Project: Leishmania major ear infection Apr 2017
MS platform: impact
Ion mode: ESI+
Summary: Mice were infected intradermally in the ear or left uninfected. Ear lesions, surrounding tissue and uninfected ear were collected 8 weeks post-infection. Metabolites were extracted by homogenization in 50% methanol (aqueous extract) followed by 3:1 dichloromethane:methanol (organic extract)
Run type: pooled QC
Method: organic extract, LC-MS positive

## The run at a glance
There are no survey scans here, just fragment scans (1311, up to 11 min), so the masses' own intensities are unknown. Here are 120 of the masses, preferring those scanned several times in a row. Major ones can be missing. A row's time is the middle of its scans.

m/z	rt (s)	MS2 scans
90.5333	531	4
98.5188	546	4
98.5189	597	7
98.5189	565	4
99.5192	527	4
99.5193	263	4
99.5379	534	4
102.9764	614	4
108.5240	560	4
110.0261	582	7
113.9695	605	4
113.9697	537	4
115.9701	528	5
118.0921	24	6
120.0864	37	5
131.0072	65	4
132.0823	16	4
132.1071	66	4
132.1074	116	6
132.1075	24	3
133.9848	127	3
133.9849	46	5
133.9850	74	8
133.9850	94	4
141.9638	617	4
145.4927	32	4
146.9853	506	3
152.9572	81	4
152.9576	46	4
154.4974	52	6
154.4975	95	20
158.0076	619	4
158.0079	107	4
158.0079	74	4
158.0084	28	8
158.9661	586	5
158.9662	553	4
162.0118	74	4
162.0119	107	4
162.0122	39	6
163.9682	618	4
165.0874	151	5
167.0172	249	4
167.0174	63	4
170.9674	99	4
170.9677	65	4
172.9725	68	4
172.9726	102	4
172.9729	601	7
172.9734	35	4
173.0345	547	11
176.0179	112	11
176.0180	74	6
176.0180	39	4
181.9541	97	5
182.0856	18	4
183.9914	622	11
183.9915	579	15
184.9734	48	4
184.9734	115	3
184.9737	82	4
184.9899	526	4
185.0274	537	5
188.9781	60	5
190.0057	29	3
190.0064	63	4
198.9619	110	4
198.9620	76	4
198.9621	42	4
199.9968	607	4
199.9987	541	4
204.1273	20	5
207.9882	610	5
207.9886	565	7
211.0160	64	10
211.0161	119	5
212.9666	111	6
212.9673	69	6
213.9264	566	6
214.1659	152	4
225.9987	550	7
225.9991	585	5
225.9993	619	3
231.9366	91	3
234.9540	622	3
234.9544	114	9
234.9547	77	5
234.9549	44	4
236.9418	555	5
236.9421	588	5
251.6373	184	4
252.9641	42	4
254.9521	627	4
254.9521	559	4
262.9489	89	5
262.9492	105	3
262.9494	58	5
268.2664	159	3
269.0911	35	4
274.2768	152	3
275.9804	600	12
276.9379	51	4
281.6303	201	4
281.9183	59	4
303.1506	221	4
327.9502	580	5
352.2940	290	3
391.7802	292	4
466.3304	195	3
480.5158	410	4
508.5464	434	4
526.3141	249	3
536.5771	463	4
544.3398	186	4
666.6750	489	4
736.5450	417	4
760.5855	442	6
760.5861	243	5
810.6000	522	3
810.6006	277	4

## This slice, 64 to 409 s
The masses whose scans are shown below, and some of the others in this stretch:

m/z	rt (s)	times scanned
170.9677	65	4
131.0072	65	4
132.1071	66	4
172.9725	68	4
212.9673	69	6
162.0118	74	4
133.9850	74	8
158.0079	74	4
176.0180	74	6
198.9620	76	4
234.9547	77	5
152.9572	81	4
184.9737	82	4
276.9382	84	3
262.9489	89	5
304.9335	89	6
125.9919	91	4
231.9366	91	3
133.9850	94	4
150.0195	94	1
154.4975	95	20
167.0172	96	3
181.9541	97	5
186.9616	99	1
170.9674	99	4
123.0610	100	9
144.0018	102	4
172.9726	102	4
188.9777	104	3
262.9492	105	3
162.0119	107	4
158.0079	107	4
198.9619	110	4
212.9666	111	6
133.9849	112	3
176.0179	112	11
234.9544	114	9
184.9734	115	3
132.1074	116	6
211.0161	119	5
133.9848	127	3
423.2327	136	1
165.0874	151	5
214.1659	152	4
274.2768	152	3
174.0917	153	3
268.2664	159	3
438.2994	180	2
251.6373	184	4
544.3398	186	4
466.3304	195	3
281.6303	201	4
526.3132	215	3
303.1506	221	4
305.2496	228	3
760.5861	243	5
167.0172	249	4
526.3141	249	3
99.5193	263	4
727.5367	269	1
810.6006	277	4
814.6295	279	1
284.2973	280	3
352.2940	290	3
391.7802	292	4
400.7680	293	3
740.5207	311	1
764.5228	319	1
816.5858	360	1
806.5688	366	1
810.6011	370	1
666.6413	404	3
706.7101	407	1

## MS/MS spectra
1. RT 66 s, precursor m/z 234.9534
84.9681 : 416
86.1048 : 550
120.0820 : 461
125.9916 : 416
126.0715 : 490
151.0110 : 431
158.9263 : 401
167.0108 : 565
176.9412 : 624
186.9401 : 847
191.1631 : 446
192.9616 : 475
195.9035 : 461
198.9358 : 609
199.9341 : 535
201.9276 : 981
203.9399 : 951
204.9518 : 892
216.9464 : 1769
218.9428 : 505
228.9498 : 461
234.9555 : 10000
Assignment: Likely inorganic or metal-containing ion. This scan alone may not settle the call. (p = 0.75)

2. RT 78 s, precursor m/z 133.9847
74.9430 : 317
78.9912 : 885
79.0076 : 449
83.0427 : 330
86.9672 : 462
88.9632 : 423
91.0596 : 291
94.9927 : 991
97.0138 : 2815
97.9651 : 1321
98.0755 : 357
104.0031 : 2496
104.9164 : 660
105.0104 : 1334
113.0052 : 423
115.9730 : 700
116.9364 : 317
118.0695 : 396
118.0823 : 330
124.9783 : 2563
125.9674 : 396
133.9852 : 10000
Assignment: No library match. No confident formula. Precursor loses 2 H2O to 97.9651, CH3NO to 88.9632.

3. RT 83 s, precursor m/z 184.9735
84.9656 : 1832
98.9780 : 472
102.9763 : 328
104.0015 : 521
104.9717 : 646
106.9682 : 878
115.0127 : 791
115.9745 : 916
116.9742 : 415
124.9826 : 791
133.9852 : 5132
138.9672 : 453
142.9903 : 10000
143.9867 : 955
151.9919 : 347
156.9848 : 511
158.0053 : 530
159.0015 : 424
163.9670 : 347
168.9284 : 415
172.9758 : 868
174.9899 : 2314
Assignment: Likely inorganic or metal-containing ion. (p = 0.80)

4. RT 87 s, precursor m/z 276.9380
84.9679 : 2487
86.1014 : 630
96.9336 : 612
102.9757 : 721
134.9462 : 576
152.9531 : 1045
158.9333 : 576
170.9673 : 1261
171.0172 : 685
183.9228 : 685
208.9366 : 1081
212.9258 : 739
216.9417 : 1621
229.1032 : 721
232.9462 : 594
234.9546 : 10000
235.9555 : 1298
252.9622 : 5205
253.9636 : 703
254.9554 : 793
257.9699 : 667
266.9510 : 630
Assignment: Likely inorganic or metal-containing ion. This scan alone may not settle the call. (p = 0.71)

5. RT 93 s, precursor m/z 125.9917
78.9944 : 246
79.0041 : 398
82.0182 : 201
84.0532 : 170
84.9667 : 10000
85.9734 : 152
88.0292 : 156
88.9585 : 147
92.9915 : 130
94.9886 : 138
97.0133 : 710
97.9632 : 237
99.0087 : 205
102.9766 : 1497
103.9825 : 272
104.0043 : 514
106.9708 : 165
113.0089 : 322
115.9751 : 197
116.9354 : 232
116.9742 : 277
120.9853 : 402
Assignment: Likely inorganic or metal-containing ion. (p = 0.80)

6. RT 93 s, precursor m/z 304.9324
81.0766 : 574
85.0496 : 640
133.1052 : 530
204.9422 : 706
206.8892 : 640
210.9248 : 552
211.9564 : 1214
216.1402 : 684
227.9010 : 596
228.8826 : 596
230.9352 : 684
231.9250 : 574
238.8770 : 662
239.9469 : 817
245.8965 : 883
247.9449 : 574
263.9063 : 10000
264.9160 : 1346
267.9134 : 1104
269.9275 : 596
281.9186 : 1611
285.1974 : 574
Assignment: Likely inorganic or metal-containing ion. This scan alone may not settle the call. (p = 0.78)

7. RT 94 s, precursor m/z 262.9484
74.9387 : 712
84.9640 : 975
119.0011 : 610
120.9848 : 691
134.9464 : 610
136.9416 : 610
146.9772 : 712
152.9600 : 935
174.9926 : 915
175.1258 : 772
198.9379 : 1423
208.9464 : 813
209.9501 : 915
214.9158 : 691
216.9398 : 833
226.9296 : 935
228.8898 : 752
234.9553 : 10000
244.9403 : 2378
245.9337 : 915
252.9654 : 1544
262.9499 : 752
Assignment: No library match. No confident formula. Precursor loses H2O to 244.9403, CO to 234.9553.

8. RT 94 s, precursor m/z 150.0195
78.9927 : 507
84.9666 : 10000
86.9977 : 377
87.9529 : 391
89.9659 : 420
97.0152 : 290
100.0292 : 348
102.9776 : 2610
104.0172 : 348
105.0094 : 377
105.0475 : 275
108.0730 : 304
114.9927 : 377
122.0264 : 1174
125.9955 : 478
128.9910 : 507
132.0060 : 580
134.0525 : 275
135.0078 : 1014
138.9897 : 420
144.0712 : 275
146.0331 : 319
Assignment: Likely inorganic or metal-containing ion. (p = 0.80)

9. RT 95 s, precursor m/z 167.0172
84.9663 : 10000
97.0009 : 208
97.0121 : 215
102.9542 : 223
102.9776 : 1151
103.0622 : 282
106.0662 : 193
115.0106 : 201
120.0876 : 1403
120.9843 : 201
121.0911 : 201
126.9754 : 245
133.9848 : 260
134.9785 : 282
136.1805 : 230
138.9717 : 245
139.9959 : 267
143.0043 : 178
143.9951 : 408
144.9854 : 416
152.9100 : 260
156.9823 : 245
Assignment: Likely inorganic or metal-containing ion. (p = 0.80)

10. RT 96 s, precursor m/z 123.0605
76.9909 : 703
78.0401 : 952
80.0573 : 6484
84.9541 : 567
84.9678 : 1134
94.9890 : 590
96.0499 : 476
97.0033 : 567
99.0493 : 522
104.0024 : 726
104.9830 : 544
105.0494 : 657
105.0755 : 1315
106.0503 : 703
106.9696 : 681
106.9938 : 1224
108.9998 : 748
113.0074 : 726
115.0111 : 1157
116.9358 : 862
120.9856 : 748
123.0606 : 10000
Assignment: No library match. No confident formula. Precursor loses H2O to 105.0494, CH3NO to 78.0401.

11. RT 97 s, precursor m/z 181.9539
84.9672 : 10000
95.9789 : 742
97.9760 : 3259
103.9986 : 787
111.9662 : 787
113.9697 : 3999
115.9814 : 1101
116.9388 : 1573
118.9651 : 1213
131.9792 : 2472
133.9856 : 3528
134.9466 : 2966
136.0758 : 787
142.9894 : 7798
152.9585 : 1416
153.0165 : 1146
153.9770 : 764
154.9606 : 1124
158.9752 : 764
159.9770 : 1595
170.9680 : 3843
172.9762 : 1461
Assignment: Likely inorganic or metal-containing ion. This scan alone may not settle the call. (p = 0.78)

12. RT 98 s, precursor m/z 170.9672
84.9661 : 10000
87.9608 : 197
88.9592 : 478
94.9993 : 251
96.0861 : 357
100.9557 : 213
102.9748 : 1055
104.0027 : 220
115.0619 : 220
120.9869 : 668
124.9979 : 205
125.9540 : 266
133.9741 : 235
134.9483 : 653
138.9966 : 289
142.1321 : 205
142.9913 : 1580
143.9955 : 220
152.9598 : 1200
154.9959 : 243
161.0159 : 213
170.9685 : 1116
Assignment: Likely inorganic or metal-containing ion. (p = 0.80)

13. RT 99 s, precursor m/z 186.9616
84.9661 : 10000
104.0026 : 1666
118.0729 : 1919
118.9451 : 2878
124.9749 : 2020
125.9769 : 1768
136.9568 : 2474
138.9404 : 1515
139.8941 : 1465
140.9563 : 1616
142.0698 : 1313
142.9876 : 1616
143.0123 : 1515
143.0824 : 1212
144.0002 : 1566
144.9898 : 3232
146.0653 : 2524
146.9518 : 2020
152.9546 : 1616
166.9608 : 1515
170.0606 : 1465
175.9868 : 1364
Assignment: Likely inorganic or metal-containing ion. This scan alone may not settle the call. (p = 0.76)

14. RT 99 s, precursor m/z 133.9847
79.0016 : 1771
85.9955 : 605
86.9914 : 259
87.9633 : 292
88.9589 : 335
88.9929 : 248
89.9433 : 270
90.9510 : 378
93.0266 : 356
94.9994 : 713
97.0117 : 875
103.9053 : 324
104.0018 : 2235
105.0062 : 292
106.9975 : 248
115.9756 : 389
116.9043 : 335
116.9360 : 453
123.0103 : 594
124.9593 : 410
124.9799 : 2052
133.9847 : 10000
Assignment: Likely inorganic or metal-containing ion. This scan alone may not settle the call. (p = 0.75)

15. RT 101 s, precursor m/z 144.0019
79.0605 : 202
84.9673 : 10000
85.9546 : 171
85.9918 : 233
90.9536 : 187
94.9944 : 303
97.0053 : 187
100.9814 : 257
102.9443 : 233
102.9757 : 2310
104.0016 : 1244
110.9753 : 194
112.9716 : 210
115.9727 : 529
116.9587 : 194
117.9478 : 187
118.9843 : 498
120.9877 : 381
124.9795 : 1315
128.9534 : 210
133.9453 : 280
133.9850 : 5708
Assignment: Likely inorganic or metal-containing ion. (p = 0.80)

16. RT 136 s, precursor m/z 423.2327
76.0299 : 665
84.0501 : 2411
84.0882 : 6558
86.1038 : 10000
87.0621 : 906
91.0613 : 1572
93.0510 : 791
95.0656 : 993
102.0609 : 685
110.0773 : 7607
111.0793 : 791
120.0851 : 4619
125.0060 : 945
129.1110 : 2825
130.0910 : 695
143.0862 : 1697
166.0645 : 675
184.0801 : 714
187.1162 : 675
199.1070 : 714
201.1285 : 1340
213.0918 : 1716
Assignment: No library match. No confident formula.

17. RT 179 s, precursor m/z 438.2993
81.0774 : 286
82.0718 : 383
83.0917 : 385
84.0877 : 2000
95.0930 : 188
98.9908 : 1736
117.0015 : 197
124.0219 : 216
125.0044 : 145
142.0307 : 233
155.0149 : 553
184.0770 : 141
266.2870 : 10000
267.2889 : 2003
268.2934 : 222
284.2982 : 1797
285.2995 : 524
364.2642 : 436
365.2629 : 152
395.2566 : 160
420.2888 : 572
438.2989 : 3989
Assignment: Tentatively the lipid LPE O-16:1 (C21H44NO6P, [M+H]+). This scan alone may not settle the call. (p = 0.54).
Peak formulas, by exact mass:
  m/z 438.2989 C21H45NO6P+ precursor
  m/z 420.2888 C21H43NO5P+ (loss of H2O)
  m/z 364.2642 C18H39NO4P+ (loss of C3H6O2)
  m/z 284.2982 C18H38NO+
  m/z 266.2870 C18H36N+

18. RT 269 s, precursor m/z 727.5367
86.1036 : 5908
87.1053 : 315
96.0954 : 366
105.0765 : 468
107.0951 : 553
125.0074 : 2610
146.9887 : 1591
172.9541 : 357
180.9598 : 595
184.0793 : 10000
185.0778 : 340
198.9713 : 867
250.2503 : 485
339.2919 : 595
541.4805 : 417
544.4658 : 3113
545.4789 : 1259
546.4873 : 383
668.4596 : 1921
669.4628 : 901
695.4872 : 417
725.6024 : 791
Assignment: Tentative composition C38H77N2NaO7P+.

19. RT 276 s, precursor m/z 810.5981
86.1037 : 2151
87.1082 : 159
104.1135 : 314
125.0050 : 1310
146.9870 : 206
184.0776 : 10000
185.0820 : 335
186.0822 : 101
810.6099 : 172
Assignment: Ion C46H85NO8P+, likely [M+H]+ of C46H84NO8P; structure open. (p = 0.94). Likely class: Glycerophospholipids.
Peak formulas, by exact mass:
  m/z 810.6099 C46H85NO8P+ precursor
  m/z 184.0776 C12H10NO+

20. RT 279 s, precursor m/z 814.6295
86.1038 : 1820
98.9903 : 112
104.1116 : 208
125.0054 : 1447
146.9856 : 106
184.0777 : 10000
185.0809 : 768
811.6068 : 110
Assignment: Ion C46H89NO8P+, likely [M+H]+ of C46H88NO8P; structure open. (p = 0.98). Likely class: Glycerophospholipids.
Peak formulas, by exact mass:
  m/z 184.0777 C12H10NO+

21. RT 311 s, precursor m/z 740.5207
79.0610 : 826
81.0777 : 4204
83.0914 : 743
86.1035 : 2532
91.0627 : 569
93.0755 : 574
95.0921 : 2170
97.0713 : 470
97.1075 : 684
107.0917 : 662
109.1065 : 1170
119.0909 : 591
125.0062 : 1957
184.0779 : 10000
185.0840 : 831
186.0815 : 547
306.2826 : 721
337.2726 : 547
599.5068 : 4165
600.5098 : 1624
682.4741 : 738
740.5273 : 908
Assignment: Composition C41H75NO8P+; not identified further. (p = 0.99). Likely class: Glycerophospholipids.
Peak formulas, by exact mass:
  m/z 740.5273 C41H75NO8P+ precursor
  m/z 599.5068 C39H67O4+
  m/z 337.2726 C21H37O3+
  m/z 306.2826 C20H36NO+
  m/z 184.0779 C12H10NO+

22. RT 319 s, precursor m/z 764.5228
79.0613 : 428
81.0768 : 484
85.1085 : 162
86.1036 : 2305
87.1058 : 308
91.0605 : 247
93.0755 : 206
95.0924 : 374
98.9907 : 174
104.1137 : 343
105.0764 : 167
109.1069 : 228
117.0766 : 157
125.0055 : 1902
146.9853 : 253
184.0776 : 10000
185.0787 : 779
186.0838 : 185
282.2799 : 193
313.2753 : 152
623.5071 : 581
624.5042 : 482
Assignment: Composition C43H75NO8P+; not identified further. (p = 0.99). Likely class: Glycerophospholipids.
Peak formulas, by exact mass:
  m/z 623.5071 C41H67O4+
  m/z 184.0776 C12H10NO+

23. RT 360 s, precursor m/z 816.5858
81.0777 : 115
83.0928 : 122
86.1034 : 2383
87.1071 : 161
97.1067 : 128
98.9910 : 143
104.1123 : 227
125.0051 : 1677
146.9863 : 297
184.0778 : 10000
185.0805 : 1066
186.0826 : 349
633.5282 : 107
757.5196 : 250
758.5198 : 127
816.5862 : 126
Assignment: Tentative composition C46H84NNaO7P+. (p = 0.86). Likely class: Glycerophospholipids. Another ion of the same compound would help confirm this.
Peak formulas, by exact mass:
  m/z 816.5862 C46H84NNaO7P+ precursor
  m/z 184.0778 C12H10NO+

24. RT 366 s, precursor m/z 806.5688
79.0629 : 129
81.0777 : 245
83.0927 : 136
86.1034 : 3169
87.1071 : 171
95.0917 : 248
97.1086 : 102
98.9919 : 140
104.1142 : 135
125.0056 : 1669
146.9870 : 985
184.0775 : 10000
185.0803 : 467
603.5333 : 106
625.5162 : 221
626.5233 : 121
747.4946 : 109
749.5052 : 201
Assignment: [M+H]+ of PC 38:6, C46H80NO8P. (p = 0.98).
Peak formulas, by exact mass:
  m/z 184.0775 C12H10NO+

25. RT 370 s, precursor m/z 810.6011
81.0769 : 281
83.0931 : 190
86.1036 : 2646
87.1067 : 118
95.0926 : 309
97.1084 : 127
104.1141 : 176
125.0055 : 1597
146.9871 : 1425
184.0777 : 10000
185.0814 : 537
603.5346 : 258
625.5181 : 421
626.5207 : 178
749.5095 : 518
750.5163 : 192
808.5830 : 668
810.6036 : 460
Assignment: Ion C46H85NO8P+, likely [M+H]+ of C46H84NO8P; structure open. (p = 1.00). Likely class: Glycerophospholipids.
Peak formulas, by exact mass:
  m/z 810.6036 C46H85NO8P+ precursor
  m/z 184.0777 C12H10NO+

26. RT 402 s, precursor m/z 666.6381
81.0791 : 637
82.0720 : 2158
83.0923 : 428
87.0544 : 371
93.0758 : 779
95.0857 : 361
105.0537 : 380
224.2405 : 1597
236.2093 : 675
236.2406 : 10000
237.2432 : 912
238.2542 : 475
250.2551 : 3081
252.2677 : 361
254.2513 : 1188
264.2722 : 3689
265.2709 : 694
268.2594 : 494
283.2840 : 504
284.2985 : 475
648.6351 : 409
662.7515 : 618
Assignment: Tentative composition C42H84NO4+. This scan alone may not settle the call. Some main peaks are unassigned, so the spectrum may be mixed.

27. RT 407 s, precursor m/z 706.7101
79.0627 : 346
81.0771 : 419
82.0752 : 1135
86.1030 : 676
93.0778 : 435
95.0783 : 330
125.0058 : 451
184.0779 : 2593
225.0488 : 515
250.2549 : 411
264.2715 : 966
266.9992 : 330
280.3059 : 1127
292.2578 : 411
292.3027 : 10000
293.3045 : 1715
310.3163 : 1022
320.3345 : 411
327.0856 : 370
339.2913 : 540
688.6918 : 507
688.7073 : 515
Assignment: Tentatively the lipid Cer 46:1;O2 (C46H91NO3, [M+H]+). (p = 0.65).
Peak formulas, by exact mass:
  m/z 339.2913 C21H39O3+
  m/z 320.3345 C22H42N+
  m/z 292.3027 C20H38N+
  m/z 264.2715 C18H34N+
  m/z 250.2549 C17H32N+

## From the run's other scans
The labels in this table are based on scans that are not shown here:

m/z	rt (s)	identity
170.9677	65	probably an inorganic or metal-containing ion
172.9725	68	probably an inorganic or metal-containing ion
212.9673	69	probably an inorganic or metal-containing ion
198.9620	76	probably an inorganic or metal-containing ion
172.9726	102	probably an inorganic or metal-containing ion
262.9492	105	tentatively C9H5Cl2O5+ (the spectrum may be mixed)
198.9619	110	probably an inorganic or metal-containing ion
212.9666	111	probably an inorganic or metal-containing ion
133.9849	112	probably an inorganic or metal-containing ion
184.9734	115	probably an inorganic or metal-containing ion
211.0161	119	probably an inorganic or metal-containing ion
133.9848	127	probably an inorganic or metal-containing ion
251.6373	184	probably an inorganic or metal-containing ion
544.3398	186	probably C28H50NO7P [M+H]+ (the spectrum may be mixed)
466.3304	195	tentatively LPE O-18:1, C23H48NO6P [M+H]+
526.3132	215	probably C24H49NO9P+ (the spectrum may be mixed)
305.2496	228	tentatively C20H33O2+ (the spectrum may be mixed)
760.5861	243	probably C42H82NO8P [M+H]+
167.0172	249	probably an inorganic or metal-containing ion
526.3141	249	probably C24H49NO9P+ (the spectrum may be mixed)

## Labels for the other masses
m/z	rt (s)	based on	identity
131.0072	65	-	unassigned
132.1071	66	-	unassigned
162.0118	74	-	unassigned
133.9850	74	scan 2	unassigned
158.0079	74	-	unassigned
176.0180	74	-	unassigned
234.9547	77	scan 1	probably an inorganic or metal-containing ion
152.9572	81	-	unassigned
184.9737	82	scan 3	probably an inorganic or metal-containing ion
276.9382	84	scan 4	probably an inorganic or metal-containing ion
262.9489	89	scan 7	unassigned
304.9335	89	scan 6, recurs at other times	probably an inorganic or metal-containing ion (perhaps background, or a peak's tail)
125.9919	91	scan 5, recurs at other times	probably an inorganic or metal-containing ion (perhaps background, or a peak's tail)
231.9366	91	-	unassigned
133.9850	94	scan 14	probably an inorganic or metal-containing ion
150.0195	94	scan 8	probably an inorganic or metal-containing ion
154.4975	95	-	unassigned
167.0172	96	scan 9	probably an inorganic or metal-containing ion
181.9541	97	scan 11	probably an inorganic or metal-containing ion
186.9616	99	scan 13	probably an inorganic or metal-containing ion
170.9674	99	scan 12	probably an inorganic or metal-containing ion
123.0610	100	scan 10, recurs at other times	unassigned (perhaps background, or a peak's tail)
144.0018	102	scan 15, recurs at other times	probably an inorganic or metal-containing ion (perhaps background, or a peak's tail)
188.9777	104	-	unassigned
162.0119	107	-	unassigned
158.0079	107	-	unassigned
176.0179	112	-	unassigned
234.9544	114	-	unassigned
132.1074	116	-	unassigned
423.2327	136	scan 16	unassigned
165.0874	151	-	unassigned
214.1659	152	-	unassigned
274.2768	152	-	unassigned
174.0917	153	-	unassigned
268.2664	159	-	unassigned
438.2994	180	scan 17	tentatively LPE O-16:1, C21H44NO6P [M+H]+
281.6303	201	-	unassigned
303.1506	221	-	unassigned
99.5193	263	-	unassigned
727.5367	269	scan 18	tentatively C38H77N2NaO7P+
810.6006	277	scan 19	probably C46H84NO8P [M+H]+
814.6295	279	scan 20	probably C46H88NO8P [M+H]+
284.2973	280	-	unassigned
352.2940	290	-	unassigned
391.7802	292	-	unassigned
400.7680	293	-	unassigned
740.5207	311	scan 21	C41H75NO8P+
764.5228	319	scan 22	C43H75NO8P+
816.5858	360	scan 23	tentatively C46H84NNaO7P+
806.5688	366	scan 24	PC 38:6, C46H80NO8P [M+H]+
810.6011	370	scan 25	probably C46H84NO8P [M+H]+
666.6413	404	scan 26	tentatively C42H84NO4+ (the spectrum may be mixed)
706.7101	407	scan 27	tentatively Cer 46:1;O2, C46H91NO3 [M+H]+